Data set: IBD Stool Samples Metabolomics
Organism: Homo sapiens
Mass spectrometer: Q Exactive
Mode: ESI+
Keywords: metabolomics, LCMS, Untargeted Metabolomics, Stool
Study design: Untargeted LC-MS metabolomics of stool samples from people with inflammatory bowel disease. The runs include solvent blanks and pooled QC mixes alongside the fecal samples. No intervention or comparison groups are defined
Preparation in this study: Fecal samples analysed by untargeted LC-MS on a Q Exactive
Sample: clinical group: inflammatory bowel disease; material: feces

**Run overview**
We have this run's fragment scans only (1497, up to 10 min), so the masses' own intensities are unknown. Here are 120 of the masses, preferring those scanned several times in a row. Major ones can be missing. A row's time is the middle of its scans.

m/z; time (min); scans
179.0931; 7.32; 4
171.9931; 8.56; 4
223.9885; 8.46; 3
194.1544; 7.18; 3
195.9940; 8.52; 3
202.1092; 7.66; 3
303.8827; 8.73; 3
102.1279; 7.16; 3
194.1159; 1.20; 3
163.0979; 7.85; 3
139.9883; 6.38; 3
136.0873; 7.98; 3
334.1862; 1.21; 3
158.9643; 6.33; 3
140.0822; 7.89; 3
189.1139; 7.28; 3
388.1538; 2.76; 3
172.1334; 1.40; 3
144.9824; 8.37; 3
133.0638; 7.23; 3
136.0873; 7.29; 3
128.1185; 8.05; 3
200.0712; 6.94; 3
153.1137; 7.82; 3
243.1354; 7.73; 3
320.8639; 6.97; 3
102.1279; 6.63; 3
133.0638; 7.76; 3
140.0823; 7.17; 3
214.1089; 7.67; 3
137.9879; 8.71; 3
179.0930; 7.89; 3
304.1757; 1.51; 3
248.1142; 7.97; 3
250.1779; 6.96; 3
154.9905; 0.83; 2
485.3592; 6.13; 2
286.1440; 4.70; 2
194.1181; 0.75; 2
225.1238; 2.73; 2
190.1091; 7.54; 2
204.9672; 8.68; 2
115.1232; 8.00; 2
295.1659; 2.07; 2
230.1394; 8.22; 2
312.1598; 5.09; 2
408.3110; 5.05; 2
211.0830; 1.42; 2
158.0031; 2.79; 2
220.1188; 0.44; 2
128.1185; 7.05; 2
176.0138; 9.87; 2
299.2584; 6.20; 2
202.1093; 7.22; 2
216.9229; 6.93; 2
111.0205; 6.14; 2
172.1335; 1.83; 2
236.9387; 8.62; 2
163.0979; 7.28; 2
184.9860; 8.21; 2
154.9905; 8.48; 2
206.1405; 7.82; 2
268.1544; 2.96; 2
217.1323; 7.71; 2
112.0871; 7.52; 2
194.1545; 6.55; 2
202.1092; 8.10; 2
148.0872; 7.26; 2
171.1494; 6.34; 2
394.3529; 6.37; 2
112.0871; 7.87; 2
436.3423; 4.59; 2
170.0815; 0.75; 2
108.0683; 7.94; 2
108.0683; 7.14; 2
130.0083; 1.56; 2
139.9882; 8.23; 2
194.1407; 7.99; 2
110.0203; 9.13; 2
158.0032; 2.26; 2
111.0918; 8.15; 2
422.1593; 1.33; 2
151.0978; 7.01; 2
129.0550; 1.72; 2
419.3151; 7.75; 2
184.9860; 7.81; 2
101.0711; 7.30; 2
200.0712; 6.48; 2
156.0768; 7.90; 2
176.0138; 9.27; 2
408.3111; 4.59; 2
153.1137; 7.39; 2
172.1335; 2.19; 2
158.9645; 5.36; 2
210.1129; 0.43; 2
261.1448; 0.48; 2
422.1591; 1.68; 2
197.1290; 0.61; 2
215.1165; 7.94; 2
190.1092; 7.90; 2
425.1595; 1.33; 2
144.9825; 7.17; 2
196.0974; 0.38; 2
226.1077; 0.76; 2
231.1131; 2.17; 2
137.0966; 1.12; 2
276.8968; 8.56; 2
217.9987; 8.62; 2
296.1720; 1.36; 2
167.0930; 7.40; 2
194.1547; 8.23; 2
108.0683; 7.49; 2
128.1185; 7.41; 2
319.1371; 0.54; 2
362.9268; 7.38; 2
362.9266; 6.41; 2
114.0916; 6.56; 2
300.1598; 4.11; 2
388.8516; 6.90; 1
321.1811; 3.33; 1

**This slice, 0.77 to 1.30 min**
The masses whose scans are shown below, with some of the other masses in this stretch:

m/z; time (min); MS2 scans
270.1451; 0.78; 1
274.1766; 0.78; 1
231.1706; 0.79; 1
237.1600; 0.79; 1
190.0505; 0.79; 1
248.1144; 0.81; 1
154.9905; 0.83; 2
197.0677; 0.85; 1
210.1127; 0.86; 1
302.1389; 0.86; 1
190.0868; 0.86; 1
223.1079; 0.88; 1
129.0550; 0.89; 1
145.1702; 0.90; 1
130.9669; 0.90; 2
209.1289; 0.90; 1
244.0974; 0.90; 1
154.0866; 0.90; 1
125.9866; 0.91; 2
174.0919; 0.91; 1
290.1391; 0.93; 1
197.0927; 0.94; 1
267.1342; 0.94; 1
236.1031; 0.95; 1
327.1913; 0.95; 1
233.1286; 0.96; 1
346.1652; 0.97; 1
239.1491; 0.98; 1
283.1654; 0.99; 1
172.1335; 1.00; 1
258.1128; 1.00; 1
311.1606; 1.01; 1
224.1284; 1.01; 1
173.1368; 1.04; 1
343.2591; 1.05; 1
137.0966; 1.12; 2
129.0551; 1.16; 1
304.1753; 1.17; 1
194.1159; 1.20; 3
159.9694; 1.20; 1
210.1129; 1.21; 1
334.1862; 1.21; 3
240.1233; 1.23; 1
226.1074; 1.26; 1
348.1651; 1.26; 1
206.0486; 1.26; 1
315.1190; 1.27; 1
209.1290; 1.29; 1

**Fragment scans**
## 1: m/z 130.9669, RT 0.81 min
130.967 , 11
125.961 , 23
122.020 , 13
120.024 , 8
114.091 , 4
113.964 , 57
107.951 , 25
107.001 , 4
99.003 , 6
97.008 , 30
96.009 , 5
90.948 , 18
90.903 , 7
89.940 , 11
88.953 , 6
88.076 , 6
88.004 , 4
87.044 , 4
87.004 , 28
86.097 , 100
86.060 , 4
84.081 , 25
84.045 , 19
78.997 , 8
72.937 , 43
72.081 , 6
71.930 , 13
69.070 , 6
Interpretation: Probably not a sample metabolite as such: iron adduct ion, FeC2H5NO2+.

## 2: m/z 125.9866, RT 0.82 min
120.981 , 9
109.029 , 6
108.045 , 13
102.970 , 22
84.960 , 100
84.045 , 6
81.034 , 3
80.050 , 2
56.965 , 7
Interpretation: Probably not a sample metabolite as such: calcium adduct ion, CaC3H4NO2+.

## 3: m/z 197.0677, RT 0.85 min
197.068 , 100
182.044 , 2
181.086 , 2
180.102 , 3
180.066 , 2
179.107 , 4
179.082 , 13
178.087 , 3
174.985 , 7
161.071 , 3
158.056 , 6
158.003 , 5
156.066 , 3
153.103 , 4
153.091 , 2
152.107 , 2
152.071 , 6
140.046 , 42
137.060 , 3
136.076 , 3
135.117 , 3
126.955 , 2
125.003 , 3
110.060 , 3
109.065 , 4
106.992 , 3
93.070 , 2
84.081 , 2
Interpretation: C7H9N4O3+; most likely C7H8N4O3 as [M+H]+. No structure assigned.
Candidates for C7H8N4O3 [M+H]+, with the chance of each: 1,7-dimethyluric acid, Cn1c(=O)[nH]c2[nH]c(=O)n(C)c2c1=O 35% | 1,3-dimethyluric acid, Cn1c(=O)c2[nH]c(=O)[nH]c2n(C)c1=O 5% | 1,9-dimethyluric acid, Cn1c(=O)[nH]c2c([nH]c(=O)n2C)c1=O 4% | none of these 56%
Peak formulas, by exact mass: 197.068 precursor | 158.056 C5H8N3O3+ loss of C2HN | 140.046 C5H6N3O2+ loss of C2H3NO | 110.060 C6H8NO+ loss of CHN3O2

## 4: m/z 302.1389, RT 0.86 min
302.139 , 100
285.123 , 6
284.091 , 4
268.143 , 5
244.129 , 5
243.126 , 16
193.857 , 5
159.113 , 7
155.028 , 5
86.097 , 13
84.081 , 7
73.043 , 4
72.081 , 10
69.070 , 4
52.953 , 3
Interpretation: Best ion formula, uncertain: C17H20NO4+.
Peak formulas, by exact mass: 302.139 precursor | 243.126 C15H17NO2+• | 86.097 C5H12N+ | 84.081 C5H10N+ | 72.081 C4H10N+ | 69.070 C5H9+

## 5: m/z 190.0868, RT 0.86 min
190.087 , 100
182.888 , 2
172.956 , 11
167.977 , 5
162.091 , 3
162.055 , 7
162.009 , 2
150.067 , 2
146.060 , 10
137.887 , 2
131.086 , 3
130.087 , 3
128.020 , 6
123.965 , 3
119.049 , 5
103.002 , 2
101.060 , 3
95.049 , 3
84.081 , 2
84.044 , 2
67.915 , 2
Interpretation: Best ion formula, uncertain: C11H12NO2+. A better scan would help confirm this.

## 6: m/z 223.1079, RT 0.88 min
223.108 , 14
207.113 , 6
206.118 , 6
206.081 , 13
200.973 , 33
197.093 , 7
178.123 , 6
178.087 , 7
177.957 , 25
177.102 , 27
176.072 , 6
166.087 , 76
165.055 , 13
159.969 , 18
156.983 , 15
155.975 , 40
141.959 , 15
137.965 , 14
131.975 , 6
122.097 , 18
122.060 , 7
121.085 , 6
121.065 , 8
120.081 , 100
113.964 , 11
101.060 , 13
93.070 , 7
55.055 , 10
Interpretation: [M+H]+ of C11H14N2O3; probably Glycyl-phenylalanine, NCC(=O)NC(Cc1ccccc1)C(=O)O or a near isomer. Class: Carboxylic acids and derivatives.
Peak formulas, by exact mass: 223.108 precursor | 206.081 C11H12NO3+ loss of NH3 | 197.093 C9H13N2O3+ loss of C2H2 | 178.087 C10H12NO2+ loss of CH3NO | 177.102 C10H13N2O+ loss of CH2O2 | 176.072 C10H10NO2+ loss of CH5NO | 166.087 C9H12NO2+ loss of C2H3NO | 165.055 C9H9O3+ loss of C2H6N2 | 122.097 C8H12N+ loss of C3H3NO3 | 122.060 C7H8NO+ loss of C4H7NO2 | 121.065 C8H9O+ loss of C3H6N2O2 | 120.081 C8H10N+ loss of C3H5NO3 | 101.060 C5H9O2+ loss of C6H6N2O | 93.070 C7H9+ loss of C4H6N2O3 | 55.055 C4H7+ loss of C7H8N2O3

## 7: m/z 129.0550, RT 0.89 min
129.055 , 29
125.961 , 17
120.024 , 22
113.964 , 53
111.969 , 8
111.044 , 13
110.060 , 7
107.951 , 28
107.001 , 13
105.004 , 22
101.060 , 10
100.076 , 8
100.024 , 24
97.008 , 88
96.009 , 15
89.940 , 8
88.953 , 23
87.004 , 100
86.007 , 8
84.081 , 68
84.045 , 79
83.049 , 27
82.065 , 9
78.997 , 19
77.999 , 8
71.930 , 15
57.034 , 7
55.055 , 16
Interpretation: Mass differences fit H2O to 111.044, CH2O2 to 83.049, C2H2O3 to 55.055. By mass alone: 111.044 C6H7O2+, 101.060 C5H9O2+, 84.045 C4H6NO+, 83.049 C5H7O+, 57.034 C3H5O+, 55.055 C4H7+. Possible markers: 84.045 (glutamate or glutamine fragment).

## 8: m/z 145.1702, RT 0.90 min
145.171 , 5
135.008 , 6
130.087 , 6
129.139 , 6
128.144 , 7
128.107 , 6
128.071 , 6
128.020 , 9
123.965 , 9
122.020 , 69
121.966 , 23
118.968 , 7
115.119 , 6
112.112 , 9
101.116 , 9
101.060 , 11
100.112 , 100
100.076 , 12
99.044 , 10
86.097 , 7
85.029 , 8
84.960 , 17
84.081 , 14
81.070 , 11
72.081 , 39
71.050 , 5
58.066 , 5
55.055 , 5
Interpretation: C8H21N2+; most likely C8H20N2 as [M+H]+. No structure assigned. Some main peaks are unassigned, so the spectrum may be mixed.

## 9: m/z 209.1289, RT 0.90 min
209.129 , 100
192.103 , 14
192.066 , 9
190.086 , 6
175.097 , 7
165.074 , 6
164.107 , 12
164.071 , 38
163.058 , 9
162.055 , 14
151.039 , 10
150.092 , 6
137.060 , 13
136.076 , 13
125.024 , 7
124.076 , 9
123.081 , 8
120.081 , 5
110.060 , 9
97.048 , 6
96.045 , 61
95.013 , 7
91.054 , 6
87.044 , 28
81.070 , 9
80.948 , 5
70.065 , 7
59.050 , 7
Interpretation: Best ion formula, uncertain: C11H17N2O2+.
Peak formulas, by exact mass: 209.129 precursor | 192.103 C11H14NO2+ loss of NH3 | 164.107 C10H14NO+ loss of CH3NO | 164.071 C9H10NO2+ loss of C2H7N | 150.092 C9H12NO+ loss of C2H5NO | 137.060 C8H9O2+ loss of C3H8N2 | 136.076 C8H10NO+ loss of C3H7NO | 124.076 C7H10NO+ loss of C4H7NO | 123.081 C8H11O+ loss of C3H6N2O | 120.081 C8H10N+ loss of C3H7NO2 | 110.060 C6H8NO+ loss of C5H9NO | 96.045 C5H6NO+ loss of C6H11NO | 95.013 C5H3O2+ loss of C6H14N2 | 91.054 C7H7+ loss of C4H10N2O2 | 87.044 C4H7O2+ loss of C7H10N2 | 81.070 C6H9+ loss of C5H8N2O2 | 70.065 C4H8N+ loss of C7H9NO2 | 59.050 C3H7O+ loss of C8H10N2O

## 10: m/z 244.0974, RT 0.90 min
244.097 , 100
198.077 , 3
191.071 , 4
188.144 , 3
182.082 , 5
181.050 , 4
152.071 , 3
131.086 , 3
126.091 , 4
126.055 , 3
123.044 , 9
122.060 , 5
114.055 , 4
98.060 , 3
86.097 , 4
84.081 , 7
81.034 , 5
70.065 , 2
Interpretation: Best ion formula, uncertain: C14H14NO3+.
Peak formulas, by exact mass: 244.097 precursor | 191.071 C11H11O3+ loss of C3H3N | 152.071 C8H10NO2+ loss of C6H4O | 131.086 C10H11+ loss of C4H3NO3 | 126.055 C6H8NO2+ loss of C8H6O | 123.044 C7H7O2+ loss of C7H7NO | 122.060 C7H8NO+ loss of C7H6O2 | 114.055 C5H8NO2+ loss of C9H6O | 98.060 C5H8NO+ loss of C9H6O2 | 81.034 C5H5O+ loss of C9H9NO2 | 70.065 C4H8N+ loss of C10H6O3

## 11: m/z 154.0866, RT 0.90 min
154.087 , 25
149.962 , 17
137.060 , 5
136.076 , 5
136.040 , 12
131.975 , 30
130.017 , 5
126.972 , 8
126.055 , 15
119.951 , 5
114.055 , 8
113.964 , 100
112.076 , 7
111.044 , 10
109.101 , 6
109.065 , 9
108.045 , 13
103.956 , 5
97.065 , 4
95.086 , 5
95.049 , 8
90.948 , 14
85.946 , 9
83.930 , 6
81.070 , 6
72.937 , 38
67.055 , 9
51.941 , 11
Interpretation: Best ion formula, uncertain: C8H12NO2+. This ion alone may not settle the call. Some main peaks are unassigned, so the spectrum may be mixed.

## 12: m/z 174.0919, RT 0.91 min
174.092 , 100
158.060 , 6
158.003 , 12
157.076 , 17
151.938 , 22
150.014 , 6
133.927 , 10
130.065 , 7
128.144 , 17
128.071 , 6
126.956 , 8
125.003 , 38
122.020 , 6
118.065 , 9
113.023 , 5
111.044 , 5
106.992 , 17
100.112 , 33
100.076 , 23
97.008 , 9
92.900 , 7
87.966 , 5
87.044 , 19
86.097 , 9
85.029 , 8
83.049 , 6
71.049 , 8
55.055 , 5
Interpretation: By mass alone: 130.065 C9H8N+, 118.065 C8H8N+, 100.112 C6H14N+, 55.055 C4H7+. Possible markers: 130.065 (indole methylene).

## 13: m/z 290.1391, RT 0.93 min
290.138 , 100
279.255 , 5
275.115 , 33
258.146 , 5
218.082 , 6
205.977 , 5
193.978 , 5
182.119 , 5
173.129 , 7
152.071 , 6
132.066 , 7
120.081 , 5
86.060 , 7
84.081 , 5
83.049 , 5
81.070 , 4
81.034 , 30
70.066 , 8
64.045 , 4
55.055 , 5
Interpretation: Best ion formula, uncertain: C16H20NO4+.
Candidates for C16H21NO5 [M+H-H2O]+, with the chance of each: 1-morpholin-4-yl-3-(3,4,5-trimethoxyphenyl)prop-2-en-1-one, COc1cc(C=CC(=O)N2CCOCC2)cc(OC)c1OC 6% | CCOC(=O)C1C2C=CC3(CN(CC4CCCO4)C(=O)C13)O2 4% | none of these 90%
Peak formulas, by exact mass: 290.138 precursor | 275.115 C15H17NO4+• | 218.082 C12H12NO3+ loss of C4H8O | 182.119 C10H16NO2+ loss of C6H4O2 | 152.071 C8H10NO2+ loss of C8H10O2 | 132.066 C5H10NO3+ loss of C11H10O | 120.081 C8H10N+ loss of C8H10O4 | 86.060 C4H8NO+ | 84.081 C5H10N+ | 83.049 C5H7O+ | 81.070 C6H9+ | 81.034 C5H5O+ | 70.066 C4H8N+ | 55.055 C4H7+

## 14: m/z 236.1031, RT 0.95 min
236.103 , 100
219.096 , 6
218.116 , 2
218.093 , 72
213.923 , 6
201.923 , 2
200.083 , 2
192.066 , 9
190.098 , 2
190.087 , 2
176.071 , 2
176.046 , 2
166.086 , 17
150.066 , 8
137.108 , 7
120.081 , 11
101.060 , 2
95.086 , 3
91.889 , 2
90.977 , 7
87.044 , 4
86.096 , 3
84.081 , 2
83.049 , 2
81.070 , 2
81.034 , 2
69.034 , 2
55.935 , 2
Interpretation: C11H14N3O3+; most likely C11H13N3O3 as [M+H]+. No structure assigned. Class: Carboxylic acids and derivatives.
Candidates for C11H13N3O3 [M+H]+, with the chance of each: 4-[(2-oxo-1,3-dihydrobenzimidazol-5-yl)amino]butanoic acid, O=C(O)CCCNc1ccc2[nH]c(=O)[nH]c2c1 49% | none of these 51%
Peak formulas, by exact mass: 236.103 precursor | 218.093 C11H12N3O2+ loss of H2O | 192.066 C10H10NO3+ loss of CH4N2 | 166.086 C9H12NO2+ loss of C2H2N2O | 150.066 C7H8N3O+ loss of C4H6O2 | 137.108 C8H13N2+ loss of C3HNO3 | 120.081 C8H10N+ loss of C3H4N2O3 | 87.044 C4H7O2+ loss of C7H7N3O

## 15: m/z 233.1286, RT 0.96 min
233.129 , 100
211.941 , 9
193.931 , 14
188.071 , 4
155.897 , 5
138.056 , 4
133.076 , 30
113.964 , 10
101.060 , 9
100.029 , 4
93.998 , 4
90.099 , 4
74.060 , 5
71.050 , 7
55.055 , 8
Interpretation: Best ion formula, uncertain: C13H17N2O2+.
Peak formulas, by exact mass: 233.129 precursor | 188.071 C11H10NO2+ loss of C2H7N | 138.056 C7H8NO2+ loss of C6H9N | 133.076 C8H9N2+ loss of C5H8O2 | 101.060 C5H9O2+ loss of C8H8N2 | 74.060 C3H8NO+ loss of C10H9NO | 71.050 C4H7O+ loss of C9H10N2O | 55.055 C4H7+ loss of C9H10N2O2

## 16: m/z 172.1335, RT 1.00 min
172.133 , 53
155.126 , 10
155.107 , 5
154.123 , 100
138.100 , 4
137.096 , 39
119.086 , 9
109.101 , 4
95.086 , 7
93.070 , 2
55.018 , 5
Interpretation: Neutral formula C9H17NO2 ([M+H]+); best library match gabapentin, SMILES NCC1(CC(=O)O)CCCCC1. Belongs to Carboxylic acids and derivatives.
Peak formulas, by exact mass: 172.133 precursor | 155.107 C9H15O2+ loss of NH3 | 154.123 C9H16NO+ loss of H2O | 137.096 C9H13O+ loss of H2O + NH3 | 119.086 C9H11+ loss of 2 H2O + NH3 | 109.101 C8H13+ loss of CH5NO2 | 95.086 C7H11+ loss of C2H7NO2 | 93.070 C7H9+ | 55.018 C3H3O+ loss of C6H15NO

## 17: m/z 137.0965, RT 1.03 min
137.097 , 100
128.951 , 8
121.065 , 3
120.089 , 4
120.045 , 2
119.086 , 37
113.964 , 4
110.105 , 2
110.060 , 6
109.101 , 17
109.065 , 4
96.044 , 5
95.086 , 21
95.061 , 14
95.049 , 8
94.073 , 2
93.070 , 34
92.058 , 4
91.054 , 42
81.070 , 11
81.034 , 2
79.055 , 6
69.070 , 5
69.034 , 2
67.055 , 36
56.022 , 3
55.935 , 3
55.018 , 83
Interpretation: The ion is C9H13O+. Possibly formed in the source.
Peak formulas, by exact mass: 137.097 precursor | 119.086 C9H11+ loss of H2O | 109.101 C8H13+ loss of CO | 109.065 C7H9O+ loss of C2H4 | 95.086 C7H11+ loss of C2H2O | 95.049 C6H7O+ loss of C3H6 | 93.070 C7H9+ loss of C2H4O | 91.054 C7H7+ loss of C2H6O | 81.070 C6H9+ loss of C3H4O | 79.055 C6H7+ loss of C3H6O | 69.070 C5H9+ loss of C4H4O | 67.055 C5H7+ loss of C4H6O | 55.018 C3H3O+ loss of C6H10

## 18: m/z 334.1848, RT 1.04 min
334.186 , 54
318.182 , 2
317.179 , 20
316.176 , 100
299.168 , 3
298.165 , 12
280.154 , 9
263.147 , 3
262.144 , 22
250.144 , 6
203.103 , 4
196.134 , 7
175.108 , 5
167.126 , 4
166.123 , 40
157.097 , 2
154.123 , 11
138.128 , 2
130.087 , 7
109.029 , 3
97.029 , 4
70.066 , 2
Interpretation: C15H28NO7+; most likely C15H27NO7 as [M+H]+. No structure assigned.
Peak formulas, by exact mass: 334.186 precursor | 316.176 C15H26NO6+ loss of H2O | 298.165 C15H24NO5+ loss of 2 H2O | 280.154 C15H22NO4+ loss of 3 H2O | 262.144 C15H20NO3+ | 250.144 C14H20NO3+ | 196.134 C11H18NO2+ loss of C4H10O5 | 166.123 C10H16NO+ loss of C5H12O6 | 154.123 C9H16NO+ loss of C6H12O6 | 130.087 C6H12NO2+

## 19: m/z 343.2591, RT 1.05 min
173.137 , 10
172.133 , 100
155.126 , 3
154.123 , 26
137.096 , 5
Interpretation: Appears at about the same time as scan 16, and together they fit one molecule, C9H17NO2, as [M+H]+ there and [2M+H]+ here. The ion is then C18H35N2O4+.
Peak formulas, by exact mass: 172.133 C9H18NO2+ loss of C9H17NO2 | 154.123 C9H16NO+ loss of C9H19NO3 | 137.096 C9H13O+

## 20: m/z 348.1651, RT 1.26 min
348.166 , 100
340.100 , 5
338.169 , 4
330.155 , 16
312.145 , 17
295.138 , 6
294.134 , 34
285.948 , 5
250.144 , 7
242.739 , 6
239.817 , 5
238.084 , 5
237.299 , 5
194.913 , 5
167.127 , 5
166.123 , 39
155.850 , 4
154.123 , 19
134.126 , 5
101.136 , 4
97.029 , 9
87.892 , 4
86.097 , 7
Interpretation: The ion is C15H26NO8+.
Peak formulas, by exact mass: 348.166 precursor | 330.155 C15H24NO7+ loss of H2O | 312.145 C15H22NO6+ loss of 2 H2O | 294.134 C15H20NO5+ loss of 3 H2O | 250.144 C14H20NO3+ | 238.084 C12H14O5+• | 166.123 C10H16NO+ loss of C5H10O7 | 154.123 C9H16NO+ loss of C6H10O7 | 97.029 C5H5O2+ | 86.097 C5H12N+

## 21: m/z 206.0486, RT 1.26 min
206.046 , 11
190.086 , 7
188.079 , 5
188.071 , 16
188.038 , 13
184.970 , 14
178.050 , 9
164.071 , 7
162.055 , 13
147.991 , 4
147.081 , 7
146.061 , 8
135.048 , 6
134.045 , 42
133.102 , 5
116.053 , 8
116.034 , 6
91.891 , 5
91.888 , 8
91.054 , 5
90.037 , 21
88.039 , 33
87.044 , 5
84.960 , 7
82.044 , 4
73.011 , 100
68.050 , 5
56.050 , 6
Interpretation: C7H12NO4S+; most likely C7H11NO4S as [M+H]+. No structure assigned. Class: Carboxylic acids and derivatives.
Candidates for C7H11NO4S [M+H]+, with the chance of each: CCC(=S)NC(CC(=O)O)C(=O)O (in silico) 19% | none of these 81%
Peak formulas, by exact mass: 188.038 C7H10NO3S+ loss of H2O | 134.045 C4H8NO4+ loss of C3H4S | 116.053 C5H10NS+ loss of C2H2O4 | 116.034 C4H6NO3+ loss of C3H6OS | 91.054 C7H7+ | 90.037 C3H8NS+ loss of C4H4O4 | 88.039 C3H6NO2+ loss of C4H6O2S | 87.044 C4H7O2+ loss of C3H5NO2S | 73.011 C3H5S+ loss of C4H7NO4 | 68.050 C4H6N+ loss of C3H6O4S | 56.050 C3H6N+ loss of C4H6O4S

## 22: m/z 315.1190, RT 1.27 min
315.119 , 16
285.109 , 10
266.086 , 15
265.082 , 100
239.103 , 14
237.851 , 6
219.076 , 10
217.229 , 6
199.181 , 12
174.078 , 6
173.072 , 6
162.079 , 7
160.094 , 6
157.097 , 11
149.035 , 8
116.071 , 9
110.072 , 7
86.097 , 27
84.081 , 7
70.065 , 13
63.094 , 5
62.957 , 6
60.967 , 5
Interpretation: Best ion formula, uncertain: C13H19N2O7+.
Peak formulas, by exact mass: 315.119 precursor | 285.109 C12H17N2O6+ loss of CH2O | 265.082 C12H13N2O5+ | 239.103 C11H15N2O4+ loss of C2H4O3 | 219.076 C11H11N2O3+ | 173.072 C10H9N2O+ | 157.097 C7H13N2O2+ loss of C6H6O5 | 149.035 C7H5N2O2+ loss of C6H14O5 | 116.071 C5H10NO2+ loss of C8H9NO5 | 86.097 C5H12N+ | 84.081 C5H10N+ | 70.065 C4H8N+

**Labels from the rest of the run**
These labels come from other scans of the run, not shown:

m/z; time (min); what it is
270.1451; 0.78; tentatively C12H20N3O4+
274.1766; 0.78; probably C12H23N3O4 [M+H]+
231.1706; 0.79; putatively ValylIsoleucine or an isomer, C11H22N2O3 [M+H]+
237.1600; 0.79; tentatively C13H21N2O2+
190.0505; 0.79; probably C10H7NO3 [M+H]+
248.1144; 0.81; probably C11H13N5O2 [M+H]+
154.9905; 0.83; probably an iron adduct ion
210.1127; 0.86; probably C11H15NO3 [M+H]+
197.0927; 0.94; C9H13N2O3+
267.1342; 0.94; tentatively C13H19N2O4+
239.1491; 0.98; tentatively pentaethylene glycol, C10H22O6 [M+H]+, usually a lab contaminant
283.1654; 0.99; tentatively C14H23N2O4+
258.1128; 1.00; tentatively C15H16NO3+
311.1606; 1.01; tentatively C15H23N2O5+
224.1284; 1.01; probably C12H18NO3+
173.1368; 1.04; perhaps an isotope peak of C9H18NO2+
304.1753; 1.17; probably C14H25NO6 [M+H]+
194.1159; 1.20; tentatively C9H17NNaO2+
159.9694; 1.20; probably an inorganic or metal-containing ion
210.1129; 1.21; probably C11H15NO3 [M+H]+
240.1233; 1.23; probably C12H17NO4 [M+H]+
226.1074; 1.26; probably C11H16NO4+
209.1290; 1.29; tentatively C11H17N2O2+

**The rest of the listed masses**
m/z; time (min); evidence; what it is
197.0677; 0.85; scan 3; probably C7H8N4O3 [M+H]+
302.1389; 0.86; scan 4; tentatively C17H20NO4+
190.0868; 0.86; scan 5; tentatively C11H12NO2+
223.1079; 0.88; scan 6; likely Glycyl-phenylalanine or an isomer, C11H14N2O3 [M+H]+
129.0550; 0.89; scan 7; unknown
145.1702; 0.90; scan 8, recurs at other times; probably C8H20N2 [M+H]+ (the spectrum may be mixed) (perhaps background, or a peak's tail)
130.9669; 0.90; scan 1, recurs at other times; probably an iron adduct ion (perhaps background, or a peak's tail)
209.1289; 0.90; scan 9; tentatively C11H17N2O2+
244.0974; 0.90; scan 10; tentatively C14H14NO3+
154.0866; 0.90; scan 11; tentatively C8H12NO2+ (the spectrum may be mixed)
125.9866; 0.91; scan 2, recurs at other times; probably a calcium adduct ion (perhaps background, or a peak's tail)
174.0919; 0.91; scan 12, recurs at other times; unknown (perhaps background, or a peak's tail)
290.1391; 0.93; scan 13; tentatively C16H20NO4+
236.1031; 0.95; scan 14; probably C11H13N3O3 [M+H]+
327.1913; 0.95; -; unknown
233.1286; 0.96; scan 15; tentatively C13H17N2O2+
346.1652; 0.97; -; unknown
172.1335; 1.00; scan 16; putatively gabapentin, C9H17NO2 [M+H]+
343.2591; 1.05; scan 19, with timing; probably [2M+H]+ of the molecule that gives 172.1335 (putatively gabapentin)
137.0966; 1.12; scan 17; C9H13O+
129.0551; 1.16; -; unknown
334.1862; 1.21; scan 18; probably C15H27NO7 [M+H]+
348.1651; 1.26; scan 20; C15H26NO8+
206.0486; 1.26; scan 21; probably C7H11NO4S [M+H]+
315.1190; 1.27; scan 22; tentatively C13H19N2O7+

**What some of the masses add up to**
- At 1.00 min, 2 masses probably come from one molecule, putatively gabapentin (C9H17NO2): 172.1335 [M+H]+ and 343.2591 [2M+H]+.